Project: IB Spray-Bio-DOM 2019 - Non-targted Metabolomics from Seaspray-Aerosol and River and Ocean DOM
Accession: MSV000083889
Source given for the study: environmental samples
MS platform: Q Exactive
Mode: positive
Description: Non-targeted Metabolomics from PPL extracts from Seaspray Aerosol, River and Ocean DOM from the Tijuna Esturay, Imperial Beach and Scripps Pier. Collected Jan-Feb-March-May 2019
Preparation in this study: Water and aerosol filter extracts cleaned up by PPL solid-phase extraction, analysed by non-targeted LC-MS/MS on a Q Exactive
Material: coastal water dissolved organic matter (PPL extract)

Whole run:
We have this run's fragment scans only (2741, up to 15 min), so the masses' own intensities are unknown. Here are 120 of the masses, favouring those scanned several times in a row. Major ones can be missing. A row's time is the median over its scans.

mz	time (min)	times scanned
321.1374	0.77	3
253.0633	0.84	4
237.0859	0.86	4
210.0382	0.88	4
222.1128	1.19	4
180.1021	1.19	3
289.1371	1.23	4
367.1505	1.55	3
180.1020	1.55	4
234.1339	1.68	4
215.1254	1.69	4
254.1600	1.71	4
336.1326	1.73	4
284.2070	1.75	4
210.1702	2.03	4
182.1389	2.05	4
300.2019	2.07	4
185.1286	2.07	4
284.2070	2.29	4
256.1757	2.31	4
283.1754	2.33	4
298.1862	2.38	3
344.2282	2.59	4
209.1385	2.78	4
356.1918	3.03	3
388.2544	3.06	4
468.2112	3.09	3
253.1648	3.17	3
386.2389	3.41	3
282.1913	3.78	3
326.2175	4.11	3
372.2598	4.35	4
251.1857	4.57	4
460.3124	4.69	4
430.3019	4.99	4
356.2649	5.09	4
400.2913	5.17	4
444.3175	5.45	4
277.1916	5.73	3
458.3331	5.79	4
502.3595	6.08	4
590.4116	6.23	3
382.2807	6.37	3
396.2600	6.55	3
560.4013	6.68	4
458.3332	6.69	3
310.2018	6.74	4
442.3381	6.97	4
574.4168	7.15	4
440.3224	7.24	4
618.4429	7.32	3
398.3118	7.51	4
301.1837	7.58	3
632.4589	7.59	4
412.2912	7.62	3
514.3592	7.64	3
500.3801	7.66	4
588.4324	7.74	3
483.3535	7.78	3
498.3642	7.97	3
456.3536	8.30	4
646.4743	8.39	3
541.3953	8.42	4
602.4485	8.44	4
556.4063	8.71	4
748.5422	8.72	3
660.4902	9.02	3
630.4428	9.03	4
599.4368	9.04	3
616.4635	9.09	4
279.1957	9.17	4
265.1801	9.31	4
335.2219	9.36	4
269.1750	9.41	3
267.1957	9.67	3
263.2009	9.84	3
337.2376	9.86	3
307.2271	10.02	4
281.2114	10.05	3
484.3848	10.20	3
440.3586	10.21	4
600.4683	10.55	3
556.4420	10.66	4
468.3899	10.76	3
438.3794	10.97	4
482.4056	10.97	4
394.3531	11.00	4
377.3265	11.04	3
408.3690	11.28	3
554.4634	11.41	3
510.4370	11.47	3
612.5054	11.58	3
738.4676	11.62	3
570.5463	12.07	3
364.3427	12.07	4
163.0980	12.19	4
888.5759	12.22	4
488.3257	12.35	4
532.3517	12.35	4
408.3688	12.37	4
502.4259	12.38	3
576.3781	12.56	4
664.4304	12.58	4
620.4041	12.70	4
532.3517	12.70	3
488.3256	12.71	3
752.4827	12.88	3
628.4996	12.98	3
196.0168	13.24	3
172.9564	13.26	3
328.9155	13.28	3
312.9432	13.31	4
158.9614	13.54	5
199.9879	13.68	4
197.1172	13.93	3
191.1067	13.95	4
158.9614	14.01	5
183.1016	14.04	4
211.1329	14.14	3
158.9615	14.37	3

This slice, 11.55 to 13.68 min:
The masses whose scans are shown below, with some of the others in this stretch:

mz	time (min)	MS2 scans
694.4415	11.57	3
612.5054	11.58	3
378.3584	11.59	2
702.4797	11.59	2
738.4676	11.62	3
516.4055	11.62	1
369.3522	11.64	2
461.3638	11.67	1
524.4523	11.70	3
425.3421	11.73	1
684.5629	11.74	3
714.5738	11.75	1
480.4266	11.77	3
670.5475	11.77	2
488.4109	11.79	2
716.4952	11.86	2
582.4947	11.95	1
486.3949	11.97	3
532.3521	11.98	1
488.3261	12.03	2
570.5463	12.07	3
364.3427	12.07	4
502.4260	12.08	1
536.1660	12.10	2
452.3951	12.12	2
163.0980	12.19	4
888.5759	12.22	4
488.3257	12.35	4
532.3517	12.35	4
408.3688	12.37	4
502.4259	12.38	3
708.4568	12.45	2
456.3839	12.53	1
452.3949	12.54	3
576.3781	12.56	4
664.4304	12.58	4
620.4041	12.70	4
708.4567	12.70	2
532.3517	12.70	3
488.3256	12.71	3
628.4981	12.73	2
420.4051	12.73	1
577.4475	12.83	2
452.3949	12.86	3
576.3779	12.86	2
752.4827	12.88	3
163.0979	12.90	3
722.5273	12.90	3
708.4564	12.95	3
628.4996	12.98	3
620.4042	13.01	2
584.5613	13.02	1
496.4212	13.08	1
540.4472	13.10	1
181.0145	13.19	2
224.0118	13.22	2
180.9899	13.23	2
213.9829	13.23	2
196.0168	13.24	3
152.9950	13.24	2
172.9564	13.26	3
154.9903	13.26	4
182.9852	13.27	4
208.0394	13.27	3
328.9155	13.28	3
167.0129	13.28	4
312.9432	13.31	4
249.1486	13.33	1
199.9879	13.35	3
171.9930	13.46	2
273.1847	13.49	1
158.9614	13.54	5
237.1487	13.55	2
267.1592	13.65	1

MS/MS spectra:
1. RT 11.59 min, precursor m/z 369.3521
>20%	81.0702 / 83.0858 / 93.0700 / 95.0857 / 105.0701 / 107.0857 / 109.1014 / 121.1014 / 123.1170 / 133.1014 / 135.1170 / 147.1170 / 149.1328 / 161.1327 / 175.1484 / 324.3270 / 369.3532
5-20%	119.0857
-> Composition C27H45+; not identified further. Estimated probability 1.00.
Peak assignments:
- 369.3532 = precursor
- 175.1484 = C13H19+
- 161.1327 = C12H17+
- 149.1328 = C11H17+
- 147.1170 = C11H15+
- 135.1170 = C10H15+
- 123.1170 = C9H15+
- 121.1014 = C9H13+
- 119.0857 = C9H11+
- 109.1014 = C8H13+
- 107.0857 = C8H11+
- 105.0701 = C8H9+
- 95.0857 = C7H11+
- 93.0700 = C7H9+
- 83.0858 = C6H11+
- 81.0702 = C6H9+

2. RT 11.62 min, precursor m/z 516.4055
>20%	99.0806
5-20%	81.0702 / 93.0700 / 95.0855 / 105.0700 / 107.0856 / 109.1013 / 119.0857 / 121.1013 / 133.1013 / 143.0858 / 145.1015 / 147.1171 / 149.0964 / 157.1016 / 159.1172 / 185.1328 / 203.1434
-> Composition C32H54NO4+; not identified further. Estimated probability 1.00.
Peak assignments:
- 203.1434 = C14H19O+
- 185.1328 = C14H17+
- 159.1172 = C12H15+
- 157.1016 = C12H13+
- 149.0964 = C10H13O+
- 147.1171 = C11H15+
- 145.1015 = C11H13+
- 143.0858 = C11H11+
- 121.1013 = C9H13+
- 119.0857 = C9H11+
- 109.1013 = C8H13+
- 107.0856 = C8H11+
- 105.0700 = C8H9+
- 99.0806 = C6H11O+
- 95.0855 = C7H11+
- 93.0700 = C7H9+
- 81.0702 = C6H9+

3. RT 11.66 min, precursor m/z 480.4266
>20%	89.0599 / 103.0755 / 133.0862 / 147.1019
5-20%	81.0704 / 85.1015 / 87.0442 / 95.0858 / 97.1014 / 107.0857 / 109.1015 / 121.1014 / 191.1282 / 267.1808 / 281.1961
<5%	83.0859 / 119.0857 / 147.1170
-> C26H58NO6+; most likely C26H54O6 as [M+NH4]+. No structure assigned. Estimated probability 0.94.
Ranked candidates for C26H54O6 [M+NH4]+:
- 21% CCCCCCCCCCCCCCOCC(C)OCC(C)OCCOCCOCCO
- 4% 2-[2-[2-[2-(2-hexadecoxyethoxy)ethoxy]ethoxy]ethoxy]ethanol, CCCCCCCCCCCCCCCCOCCOCCOCCOCCOCCO
- 75% something else
Peak assignments:
- 281.1961 = C13H29O6+
- 267.1808 = C12H27O6+
- 191.1282 = C9H19O4+
- 147.1170 = C11H15+
- 147.1019 = C7H15O3+
- 121.1014 = C9H13+
- 119.0857 = C9H11+
- 109.1015 = C8H13+
- 107.0857 = C8H11+
- 103.0755 = C5H11O2+
- 97.1014 = C7H13+
- 95.0858 = C7H11+
- 87.0442 = C4H7O2+
- 85.1015 = C6H13+
- 83.0859 = C6H11+
- 81.0704 = C6H9+

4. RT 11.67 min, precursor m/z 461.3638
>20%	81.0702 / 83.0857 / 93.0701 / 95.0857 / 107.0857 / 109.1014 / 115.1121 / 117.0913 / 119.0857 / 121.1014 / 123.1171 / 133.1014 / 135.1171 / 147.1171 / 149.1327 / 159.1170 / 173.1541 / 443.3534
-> Composition C29H49O4+; not identified further. Estimated probability 1.00.
Peak assignments:
- 443.3534 = C29H47O3+ (H2O lost)
- 173.1541 = C10H21O2+
- 159.1170 = C12H15+
- 149.1327 = C11H17+
- 147.1171 = C11H15+
- 135.1171 = C10H15+
- 123.1171 = C9H15+
- 121.1014 = C9H13+
- 119.0857 = C9H11+
- 117.0913 = C6H13O2+
- 115.1121 = C7H15O+
- 109.1014 = C8H13+
- 107.0857 = C8H11+
- 95.0857 = C7H11+
- 93.0701 = C7H9+
- 83.0857 = C6H11+
- 81.0702 = C6H9+

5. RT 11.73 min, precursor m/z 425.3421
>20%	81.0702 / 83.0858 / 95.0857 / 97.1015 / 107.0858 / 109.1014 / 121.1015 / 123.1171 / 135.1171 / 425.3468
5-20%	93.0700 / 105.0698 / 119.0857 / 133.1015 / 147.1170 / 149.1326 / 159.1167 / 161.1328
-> Composition C29H45O2+; not identified further. Estimated probability 0.99.
Peak assignments:
- 425.3468 = precursor
- 161.1328 = C12H17+
- 159.1167 = C12H15+
- 149.1326 = C11H17+
- 147.1170 = C11H15+
- 135.1171 = C10H15+
- 123.1171 = C9H15+
- 121.1015 = C9H13+
- 119.0857 = C9H11+
- 109.1014 = C8H13+
- 107.0858 = C8H11+
- 105.0698 = C8H9+
- 97.1015 = C7H13+
- 95.0857 = C7H11+
- 93.0700 = C7H9+
- 83.0858 = C6H11+
- 81.0702 = C6H9+

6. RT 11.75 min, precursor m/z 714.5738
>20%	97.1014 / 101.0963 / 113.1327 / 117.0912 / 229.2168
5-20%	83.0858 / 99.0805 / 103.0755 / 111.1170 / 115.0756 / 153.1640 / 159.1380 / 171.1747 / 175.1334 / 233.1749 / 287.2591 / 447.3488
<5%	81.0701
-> C37H80NO11+; most likely C37H76O11 as [M+NH4]+. No structure assigned. Estimated probability 0.90.
Peak assignments:
- 287.2591 = C17H35O3+
- 233.1749 = C12H25O4+
- 229.2168 = C14H29O2+
- 175.1334 = C9H19O3+
- 171.1747 = C11H23O+
- 159.1380 = C9H19O2+
- 153.1640 = C11H21+
- 117.0912 = C6H13O2+
- 115.0756 = C6H11O2+
- 113.1327 = C8H17+
- 111.1170 = C8H15+
- 103.0755 = C5H11O2+
- 101.0963 = C6H13O+
- 99.0805 = C6H11O+
- 97.1014 = C7H13+
- 83.0858 = C6H11+
- 81.0701 = C6H9+

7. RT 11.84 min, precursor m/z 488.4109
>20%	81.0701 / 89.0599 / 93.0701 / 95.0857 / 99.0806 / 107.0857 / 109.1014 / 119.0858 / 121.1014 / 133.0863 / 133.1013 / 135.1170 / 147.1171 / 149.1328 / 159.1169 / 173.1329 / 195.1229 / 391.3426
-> C31H54NO3+; most likely C31H50O3 as [M+NH4]+. No structure assigned. Estimated probability 0.95.
Peak assignments:
- 173.1329 = C13H17+
- 159.1169 = C12H15+
- 149.1328 = C11H17+
- 147.1171 = C11H15+
- 135.1170 = C10H15+
- 121.1014 = C9H13+
- 119.0858 = C9H11+
- 109.1014 = C8H13+
- 107.0857 = C8H11+
- 99.0806 = C6H11O+
- 95.0857 = C7H11+
- 93.0701 = C7H9+
- 81.0701 = C6H9+

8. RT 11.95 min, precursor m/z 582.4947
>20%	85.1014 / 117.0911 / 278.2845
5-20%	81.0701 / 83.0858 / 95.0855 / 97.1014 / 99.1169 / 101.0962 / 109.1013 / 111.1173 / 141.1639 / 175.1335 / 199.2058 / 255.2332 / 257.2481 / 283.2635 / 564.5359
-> Composition C31H68NO8+; not identified further. Estimated probability 0.95.
Peak assignments:
- 283.2635 = C18H35O2+
- 278.2845 = C19H36N+
- 257.2481 = C16H33O2+
- 199.2058 = C13H27O+
- 175.1335 = C9H19O3+
- 141.1639 = C10H21+
- 117.0911 = C6H13O2+
- 111.1173 = C8H15+
- 109.1013 = C8H13+
- 101.0962 = C6H13O+
- 99.1169 = C7H15+
- 97.1014 = C7H13+
- 95.0855 = C7H11+
- 85.1014 = C6H13+
- 83.0858 = C6H11+
- 81.0701 = C6H9+

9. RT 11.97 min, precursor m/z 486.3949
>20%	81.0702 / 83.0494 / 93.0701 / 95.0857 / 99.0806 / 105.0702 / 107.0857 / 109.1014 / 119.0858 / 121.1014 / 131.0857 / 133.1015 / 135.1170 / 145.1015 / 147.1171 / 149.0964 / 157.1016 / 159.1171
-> Composition C31H52NO3+; not identified further. Estimated probability 0.97.
Peak assignments:
- 159.1171 = C12H15+
- 157.1016 = C12H13+
- 149.0964 = C10H13O+
- 147.1171 = C11H15+
- 145.1015 = C11H13+
- 135.1170 = C10H15+
- 131.0857 = C10H11+
- 121.1014 = C9H13+
- 119.0858 = C9H11+
- 109.1014 = C8H13+
- 107.0857 = C8H11+
- 105.0702 = C8H9+
- 99.0806 = C6H11O+
- 95.0857 = C7H11+
- 93.0701 = C7H9+
- 83.0494 = C5H7O+
- 81.0702 = C6H9+

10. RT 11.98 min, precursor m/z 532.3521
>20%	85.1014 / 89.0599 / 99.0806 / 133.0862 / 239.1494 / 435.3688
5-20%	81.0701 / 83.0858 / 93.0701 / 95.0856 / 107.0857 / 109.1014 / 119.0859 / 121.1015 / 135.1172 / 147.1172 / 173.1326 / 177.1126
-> Tentatively CCCCCCCCCCCCCCOCCOCCOCCOCCOCCOS(=O)(=O)O or a related isomer (C24H50O9S, [M+NH4]+). Estimated probability 0.53. Class: Organic sulfuric acids and derivatives.
Peak assignments:
- 435.3688 = C24H51O6+ (H3NO3S lost)
- 239.1494 = C10H23O6+
- 177.1126 = C8H17O4+
- 173.1326 = C13H17+
- 147.1172 = C11H15+
- 135.1172 = C10H15+
- 121.1015 = C9H13+
- 119.0859 = C9H11+
- 109.1014 = C8H13+
- 107.0857 = C8H11+
- 99.0806 = C6H11O+
- 95.0856 = C7H11+
- 93.0701 = C7H9+
- 89.0599 = C4H9O2+
- 85.1014 = C6H13+
- 83.0858 = C6H11+
- 81.0701 = C6H9+

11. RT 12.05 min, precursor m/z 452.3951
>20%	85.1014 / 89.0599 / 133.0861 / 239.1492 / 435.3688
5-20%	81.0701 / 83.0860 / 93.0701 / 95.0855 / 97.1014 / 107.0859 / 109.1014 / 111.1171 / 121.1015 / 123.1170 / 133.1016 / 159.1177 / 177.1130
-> Ion formula probably C24H54NO6+. This spectrum alone may not be enough to confirm it. Estimated probability 0.65.
Peak assignments:
- 435.3688 = C24H51O6+ (NH3 lost)
- 239.1492 = C10H23O6+
- 159.1177 = C12H15+
- 123.1170 = C9H15+
- 121.1015 = C9H13+
- 111.1171 = C8H15+
- 109.1014 = C8H13+
- 107.0859 = C8H11+
- 97.1014 = C7H13+
- 95.0855 = C7H11+
- 93.0701 = C7H9+
- 85.1014 = C6H13+
- 83.0860 = C6H11+
- 81.0701 = C6H9+

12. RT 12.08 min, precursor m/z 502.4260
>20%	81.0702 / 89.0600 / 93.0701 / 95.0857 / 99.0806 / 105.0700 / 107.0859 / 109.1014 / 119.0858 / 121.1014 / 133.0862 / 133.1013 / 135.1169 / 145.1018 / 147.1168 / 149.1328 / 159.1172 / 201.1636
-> C32H56NO3+; most likely C32H52O3 as [M+NH4]+. No structure assigned. Estimated probability 0.97.
Peak assignments:
- 201.1636 = C15H21+
- 159.1172 = C12H15+
- 149.1328 = C11H17+
- 147.1168 = C11H15+
- 145.1018 = C11H13+
- 135.1169 = C10H15+
- 121.1014 = C9H13+
- 119.0858 = C9H11+
- 109.1014 = C8H13+
- 107.0859 = C8H11+
- 105.0700 = C8H9+
- 99.0806 = C6H11O+
- 95.0857 = C7H11+
- 93.0701 = C7H9+
- 81.0702 = C6H9+

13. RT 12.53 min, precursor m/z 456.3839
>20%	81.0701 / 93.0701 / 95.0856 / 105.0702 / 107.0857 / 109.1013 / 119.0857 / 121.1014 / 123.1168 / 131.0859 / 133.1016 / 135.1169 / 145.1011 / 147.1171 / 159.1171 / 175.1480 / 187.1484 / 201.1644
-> C30H50NO2+; most likely C30H46O2 as [M+NH4]+. No structure assigned. Estimated probability 0.94.
Peak assignments:
- 201.1644 = C15H21+
- 187.1484 = C14H19+
- 175.1480 = C13H19+
- 159.1171 = C12H15+
- 147.1171 = C11H15+
- 145.1011 = C11H13+
- 135.1169 = C10H15+
- 131.0859 = C10H11+
- 123.1168 = C9H15+
- 121.1014 = C9H13+
- 119.0857 = C9H11+
- 109.1013 = C8H13+
- 107.0857 = C8H11+
- 105.0702 = C8H9+
- 95.0856 = C7H11+
- 93.0701 = C7H9+
- 81.0701 = C6H9+

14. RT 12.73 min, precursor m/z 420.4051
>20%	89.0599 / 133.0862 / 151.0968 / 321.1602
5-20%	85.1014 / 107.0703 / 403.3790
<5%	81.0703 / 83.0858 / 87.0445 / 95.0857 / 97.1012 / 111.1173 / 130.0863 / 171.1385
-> C24H54NO4+; most likely C24H50O4 as [M+NH4]+. No structure assigned. Estimated probability 0.95.
Ranked candidates for C24H50O4 [M+NH4]+:
- 46% 2-[2-(2-octadecoxyethoxy)ethoxy]ethanol, CCCCCCCCCCCCCCCCCCOCCOCCOCCO
- 6% CC(C)CCCCCCCCCCCCCCCOCCOCCOCCO (in silico)
- 48% something else
Peak assignments:
- 403.3790 = C24H51O4+ (NH3 lost)
- 151.0968 = C6H15O4+
- 107.0703 = C4H11O3+
- 85.1014 = C6H13+

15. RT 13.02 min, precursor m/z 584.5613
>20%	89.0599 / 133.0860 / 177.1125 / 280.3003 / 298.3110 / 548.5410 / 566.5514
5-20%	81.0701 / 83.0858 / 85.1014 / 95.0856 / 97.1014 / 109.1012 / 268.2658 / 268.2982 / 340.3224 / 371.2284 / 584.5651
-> C36H74NO4+; most likely C36H73NO4 as [M+H]+. No structure assigned. Estimated probability 0.98.
Peak assignments:
- 584.5651 = precursor
- 566.5514 = C36H72NO3+ (H2O lost)
- 548.5410 = C36H70NO2+ (2 H2O lost)
- 340.3224 = C21H42NO2+
- 298.3110 = C19H40NO+
- 280.3003 = C19H38N+
- 109.1012 = C8H13+
- 97.1014 = C7H13+
- 95.0856 = C7H11+
- 85.1014 = C6H13+
- 83.0858 = C6H11+
- 81.0701 = C6H9+

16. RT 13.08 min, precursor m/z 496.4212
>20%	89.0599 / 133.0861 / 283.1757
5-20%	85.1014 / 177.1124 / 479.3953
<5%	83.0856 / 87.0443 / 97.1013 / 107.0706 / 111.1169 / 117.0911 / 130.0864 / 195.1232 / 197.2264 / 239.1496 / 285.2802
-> C26H58NO7+; most likely C26H54O7 as [M+NH4]+. No structure assigned. Estimated probability 0.90.
Peak assignments:
- 479.3953 = C26H55O7+ (NH3 lost)
- 283.1757 = C12H27O7+
- 85.1014 = C6H13+

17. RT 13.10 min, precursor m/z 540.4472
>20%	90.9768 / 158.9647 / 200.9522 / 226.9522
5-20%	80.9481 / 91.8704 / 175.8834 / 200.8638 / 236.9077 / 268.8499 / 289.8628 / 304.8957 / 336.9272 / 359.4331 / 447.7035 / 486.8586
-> Composition C28H62NO8+; not identified further. This scan alone may not settle the call. Much of the strong signal is not assigned to this ion.

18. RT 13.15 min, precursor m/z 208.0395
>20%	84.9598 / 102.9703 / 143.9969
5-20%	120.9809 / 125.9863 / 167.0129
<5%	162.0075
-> Likely calcium adduct ion: CaC7H10N3O2+. Estimated probability 0.80.

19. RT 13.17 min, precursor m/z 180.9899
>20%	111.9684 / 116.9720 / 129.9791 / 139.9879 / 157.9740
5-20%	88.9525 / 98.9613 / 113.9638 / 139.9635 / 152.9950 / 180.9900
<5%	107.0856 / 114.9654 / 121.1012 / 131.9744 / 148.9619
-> Reads as inorganic or metal-containing ion. Estimated probability 0.80.

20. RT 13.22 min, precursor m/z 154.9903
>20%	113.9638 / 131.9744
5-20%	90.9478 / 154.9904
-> Reads as inorganic or metal-containing ion. Estimated probability 0.80.

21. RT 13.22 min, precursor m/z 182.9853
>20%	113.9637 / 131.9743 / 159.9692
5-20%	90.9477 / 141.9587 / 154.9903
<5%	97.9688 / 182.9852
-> Reads as inorganic or metal-containing ion. Estimated probability 0.80.

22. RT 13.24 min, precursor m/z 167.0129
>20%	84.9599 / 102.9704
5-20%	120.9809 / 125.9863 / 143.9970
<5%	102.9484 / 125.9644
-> Reads as inorganic or metal-containing ion. Estimated probability 0.80.

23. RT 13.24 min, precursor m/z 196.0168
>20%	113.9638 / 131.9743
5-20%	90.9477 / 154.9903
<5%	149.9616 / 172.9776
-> Reads as inorganic or metal-containing ion. Estimated probability 0.80.

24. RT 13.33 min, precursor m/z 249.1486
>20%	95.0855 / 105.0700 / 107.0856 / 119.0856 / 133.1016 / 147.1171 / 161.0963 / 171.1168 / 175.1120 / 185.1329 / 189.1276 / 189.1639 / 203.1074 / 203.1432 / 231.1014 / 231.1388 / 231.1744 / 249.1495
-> C15H21O3+; most likely C15H20O3 as [M+H]+. No structure assigned. Estimated probability 0.92. Class: Prenol lipids.
Peak assignments:
- 249.1495 = precursor
- 231.1388 = C15H19O2+ (H2O lost)
- 203.1432 = C14H19O+ (CH2O2 lost)
- 203.1074 = C13H15O2+ (C2H6O lost)
- 189.1276 = C13H17O+ (C2H4O2 lost)
- 185.1329 = C14H17+ (CH2O2 + H2O lost)
- 175.1120 = C12H15O+ (C3H6O2 lost)
- 171.1168 = C13H15+ (C2H6O3 lost)
- 161.0963 = C11H13O+ (C4H8O2 lost)
- 147.1171 = C11H15+
- 119.0856 = C9H11+
- 107.0856 = C8H11+
- 105.0700 = C8H9+
- 95.0855 = C7H11+

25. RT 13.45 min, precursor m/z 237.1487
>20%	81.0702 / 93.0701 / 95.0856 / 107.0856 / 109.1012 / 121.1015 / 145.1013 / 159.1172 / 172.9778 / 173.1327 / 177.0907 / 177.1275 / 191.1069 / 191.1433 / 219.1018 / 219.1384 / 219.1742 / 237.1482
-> C14H21O3+; most likely C14H20O3 as [M+H]+. No structure assigned. Estimated probability 0.72.
Peak assignments:
- 237.1482 = precursor
- 219.1384 = C14H19O2+ (H2O lost)
- 191.1433 = C13H19O+ (CH2O2 lost)
- 191.1069 = C12H15O2+ (C2H6O lost)
- 177.1275 = C12H17O+ (C2H4O2 lost)
- 177.0907 = C11H13O2+ (C3H8O lost)
- 173.1327 = C13H17+ (CH2O2 + H2O lost)
- 159.1172 = C12H15+ (C2H6O3 lost)
- 145.1013 = C11H13+ (C3H8O3 lost)
- 121.1015 = C9H13+
- 109.1012 = C8H13+
- 107.0856 = C8H11+
- 95.0856 = C7H11+
- 93.0701 = C7H9+
- 81.0702 = C6H9+

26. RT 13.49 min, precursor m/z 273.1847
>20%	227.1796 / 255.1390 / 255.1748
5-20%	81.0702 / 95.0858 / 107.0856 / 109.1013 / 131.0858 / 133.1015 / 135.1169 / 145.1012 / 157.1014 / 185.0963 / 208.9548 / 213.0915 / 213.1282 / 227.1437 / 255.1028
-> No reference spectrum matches. Formula: undetermined. Mass differences fit H2O to 255.1748, CH2O2 to 227.1796, C2H6O to 227.1437. Low-mass fragments fit 157.1014 C12H13+, 145.1012 C11H13+, 135.1169 C10H15+, 131.0858 C10H11+, 109.1013 C8H13+, 107.0856 C8H11+, 95.0858 C7H11+, 81.0702 C6H9+.

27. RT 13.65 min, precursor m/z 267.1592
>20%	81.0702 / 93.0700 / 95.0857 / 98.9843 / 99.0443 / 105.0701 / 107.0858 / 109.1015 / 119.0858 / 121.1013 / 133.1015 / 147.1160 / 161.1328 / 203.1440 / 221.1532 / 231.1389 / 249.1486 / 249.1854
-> C15H23O4+; most likely C15H22O4 as [M+H]+. No structure assigned. Estimated probability 0.88.
Ranked candidates for C15H22O4 [M+H]+:
- 7% CC1=COC2OC3(C)CCC4C(C)CCC1C24OO3
- 5% Deoxyartemisinin, CC1CCC2C(C)C(=O)OC3OC4(C)CCC1C32O4
- 88% something else
Peak assignments:
- 249.1486 = C15H21O3+ (H2O lost)
- 231.1389 = C15H19O2+ (2 H2O lost)
- 221.1532 = C14H21O2+ (CH2O2 lost)
- 203.1440 = C14H19O+ (CH2O2 + H2O lost)
- 161.1328 = C12H17+
- 147.1160 = C11H15+
- 121.1013 = C9H13+
- 119.0858 = C9H11+
- 109.1015 = C8H13+
- 107.0858 = C8H11+
- 105.0701 = C8H9+
- 99.0443 = C5H7O2+
- 95.0857 = C7H11+
- 93.0700 = C7H9+
- 81.0702 = C6H9+

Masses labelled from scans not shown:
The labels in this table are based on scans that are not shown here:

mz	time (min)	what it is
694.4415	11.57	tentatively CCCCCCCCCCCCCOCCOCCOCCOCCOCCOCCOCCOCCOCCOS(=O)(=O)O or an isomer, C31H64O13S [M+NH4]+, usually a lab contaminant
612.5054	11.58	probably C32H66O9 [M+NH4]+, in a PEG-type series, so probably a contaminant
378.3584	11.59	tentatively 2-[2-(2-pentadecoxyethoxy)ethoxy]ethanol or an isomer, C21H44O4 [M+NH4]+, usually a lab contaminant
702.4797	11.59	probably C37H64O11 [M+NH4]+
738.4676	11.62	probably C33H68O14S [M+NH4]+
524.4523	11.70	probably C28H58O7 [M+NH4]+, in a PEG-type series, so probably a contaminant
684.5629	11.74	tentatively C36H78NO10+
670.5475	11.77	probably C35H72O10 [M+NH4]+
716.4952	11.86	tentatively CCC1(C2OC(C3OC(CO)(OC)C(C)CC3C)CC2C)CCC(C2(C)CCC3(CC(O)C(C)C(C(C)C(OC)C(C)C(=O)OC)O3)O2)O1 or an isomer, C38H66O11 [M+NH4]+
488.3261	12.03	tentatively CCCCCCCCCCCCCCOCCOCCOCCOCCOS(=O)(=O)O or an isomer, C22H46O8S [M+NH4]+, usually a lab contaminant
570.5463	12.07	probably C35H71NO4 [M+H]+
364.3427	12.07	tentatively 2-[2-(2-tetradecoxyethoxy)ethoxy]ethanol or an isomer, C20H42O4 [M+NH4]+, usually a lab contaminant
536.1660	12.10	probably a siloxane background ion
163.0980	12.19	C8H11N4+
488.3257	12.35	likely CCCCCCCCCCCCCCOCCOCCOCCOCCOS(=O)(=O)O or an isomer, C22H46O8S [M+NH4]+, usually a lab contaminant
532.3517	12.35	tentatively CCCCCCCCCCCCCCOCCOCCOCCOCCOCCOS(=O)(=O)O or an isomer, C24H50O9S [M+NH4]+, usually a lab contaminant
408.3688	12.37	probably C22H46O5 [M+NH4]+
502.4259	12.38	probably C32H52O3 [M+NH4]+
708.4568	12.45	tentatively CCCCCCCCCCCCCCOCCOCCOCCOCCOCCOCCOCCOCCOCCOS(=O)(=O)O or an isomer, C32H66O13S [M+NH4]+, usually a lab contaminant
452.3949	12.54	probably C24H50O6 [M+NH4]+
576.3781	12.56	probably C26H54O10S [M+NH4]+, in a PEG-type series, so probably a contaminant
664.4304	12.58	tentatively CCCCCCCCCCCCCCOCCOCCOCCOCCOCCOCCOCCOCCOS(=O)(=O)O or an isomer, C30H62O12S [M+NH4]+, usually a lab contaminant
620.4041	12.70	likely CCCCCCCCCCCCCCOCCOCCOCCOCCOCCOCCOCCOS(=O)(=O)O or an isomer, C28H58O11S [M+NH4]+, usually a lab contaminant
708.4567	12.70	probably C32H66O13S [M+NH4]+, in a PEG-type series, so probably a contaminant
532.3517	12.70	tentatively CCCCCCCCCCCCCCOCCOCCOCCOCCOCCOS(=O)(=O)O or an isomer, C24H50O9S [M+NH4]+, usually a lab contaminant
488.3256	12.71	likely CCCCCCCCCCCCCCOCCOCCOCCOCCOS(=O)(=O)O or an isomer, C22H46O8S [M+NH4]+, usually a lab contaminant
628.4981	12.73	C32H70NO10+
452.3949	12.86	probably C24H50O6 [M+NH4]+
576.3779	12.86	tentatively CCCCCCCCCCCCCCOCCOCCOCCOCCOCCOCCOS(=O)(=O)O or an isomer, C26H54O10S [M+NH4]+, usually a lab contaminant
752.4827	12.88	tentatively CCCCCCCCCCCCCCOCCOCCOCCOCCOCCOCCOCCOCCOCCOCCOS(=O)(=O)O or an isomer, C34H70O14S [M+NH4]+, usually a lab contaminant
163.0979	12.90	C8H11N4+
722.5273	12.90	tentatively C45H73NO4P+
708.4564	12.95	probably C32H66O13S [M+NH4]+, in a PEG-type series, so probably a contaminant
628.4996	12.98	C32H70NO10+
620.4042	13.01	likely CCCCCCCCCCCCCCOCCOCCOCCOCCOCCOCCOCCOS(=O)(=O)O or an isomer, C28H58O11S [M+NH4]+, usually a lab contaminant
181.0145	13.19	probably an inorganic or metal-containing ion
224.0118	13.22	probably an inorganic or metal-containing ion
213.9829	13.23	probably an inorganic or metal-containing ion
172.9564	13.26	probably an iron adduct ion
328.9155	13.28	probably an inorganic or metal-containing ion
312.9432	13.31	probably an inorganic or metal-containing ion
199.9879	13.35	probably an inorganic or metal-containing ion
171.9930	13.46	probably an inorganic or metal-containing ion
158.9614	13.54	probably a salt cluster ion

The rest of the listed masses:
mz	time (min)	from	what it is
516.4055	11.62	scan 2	C32H54NO4+
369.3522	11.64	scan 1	C27H45+
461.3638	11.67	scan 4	C29H49O4+
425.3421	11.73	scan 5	C29H45O2+
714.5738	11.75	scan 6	probably C37H76O11 [M+NH4]+
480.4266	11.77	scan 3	probably C26H54O6 [M+NH4]+, in a PEG-type series, so probably a contaminant
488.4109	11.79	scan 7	probably C31H50O3 [M+NH4]+
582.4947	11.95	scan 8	C31H68NO8+
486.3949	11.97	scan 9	C31H52NO3+
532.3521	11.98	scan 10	tentatively CCCCCCCCCCCCCCOCCOCCOCCOCCOCCOS(=O)(=O)O or an isomer, C24H50O9S [M+NH4]+, usually a lab contaminant
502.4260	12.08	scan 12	probably C32H52O3 [M+NH4]+
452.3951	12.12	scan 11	tentatively C24H54NO6+
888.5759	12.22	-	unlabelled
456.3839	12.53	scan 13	probably C30H46O2 [M+NH4]+
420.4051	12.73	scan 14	probably C24H50O4 [M+NH4]+
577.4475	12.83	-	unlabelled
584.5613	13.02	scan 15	probably C36H73NO4 [M+H]+
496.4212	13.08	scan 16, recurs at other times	probably C26H54O7 [M+NH4]+ (perhaps background, or a peak's tail)
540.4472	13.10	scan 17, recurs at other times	probably C28H62NO8+ (the spectrum may be mixed) (perhaps background, or a peak's tail)
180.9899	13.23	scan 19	probably an inorganic or metal-containing ion
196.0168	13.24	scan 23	probably an inorganic or metal-containing ion
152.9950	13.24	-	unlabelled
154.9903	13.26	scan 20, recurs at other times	probably an inorganic or metal-containing ion (perhaps background, or a peak's tail)
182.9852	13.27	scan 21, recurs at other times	probably an inorganic or metal-containing ion (perhaps background, or a peak's tail)
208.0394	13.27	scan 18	probably a calcium adduct ion
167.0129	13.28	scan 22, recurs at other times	probably an inorganic or metal-containing ion (perhaps background, or a peak's tail)
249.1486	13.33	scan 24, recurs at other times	probably C15H20O3 [M+H]+ (perhaps background, or a peak's tail)
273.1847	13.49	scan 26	unlabelled
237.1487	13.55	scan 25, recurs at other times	probably C14H20O3 [M+H]+ (perhaps background, or a peak's tail)
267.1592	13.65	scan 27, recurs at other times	probably C15H22O4 [M+H]+ (perhaps background, or a peak's tail)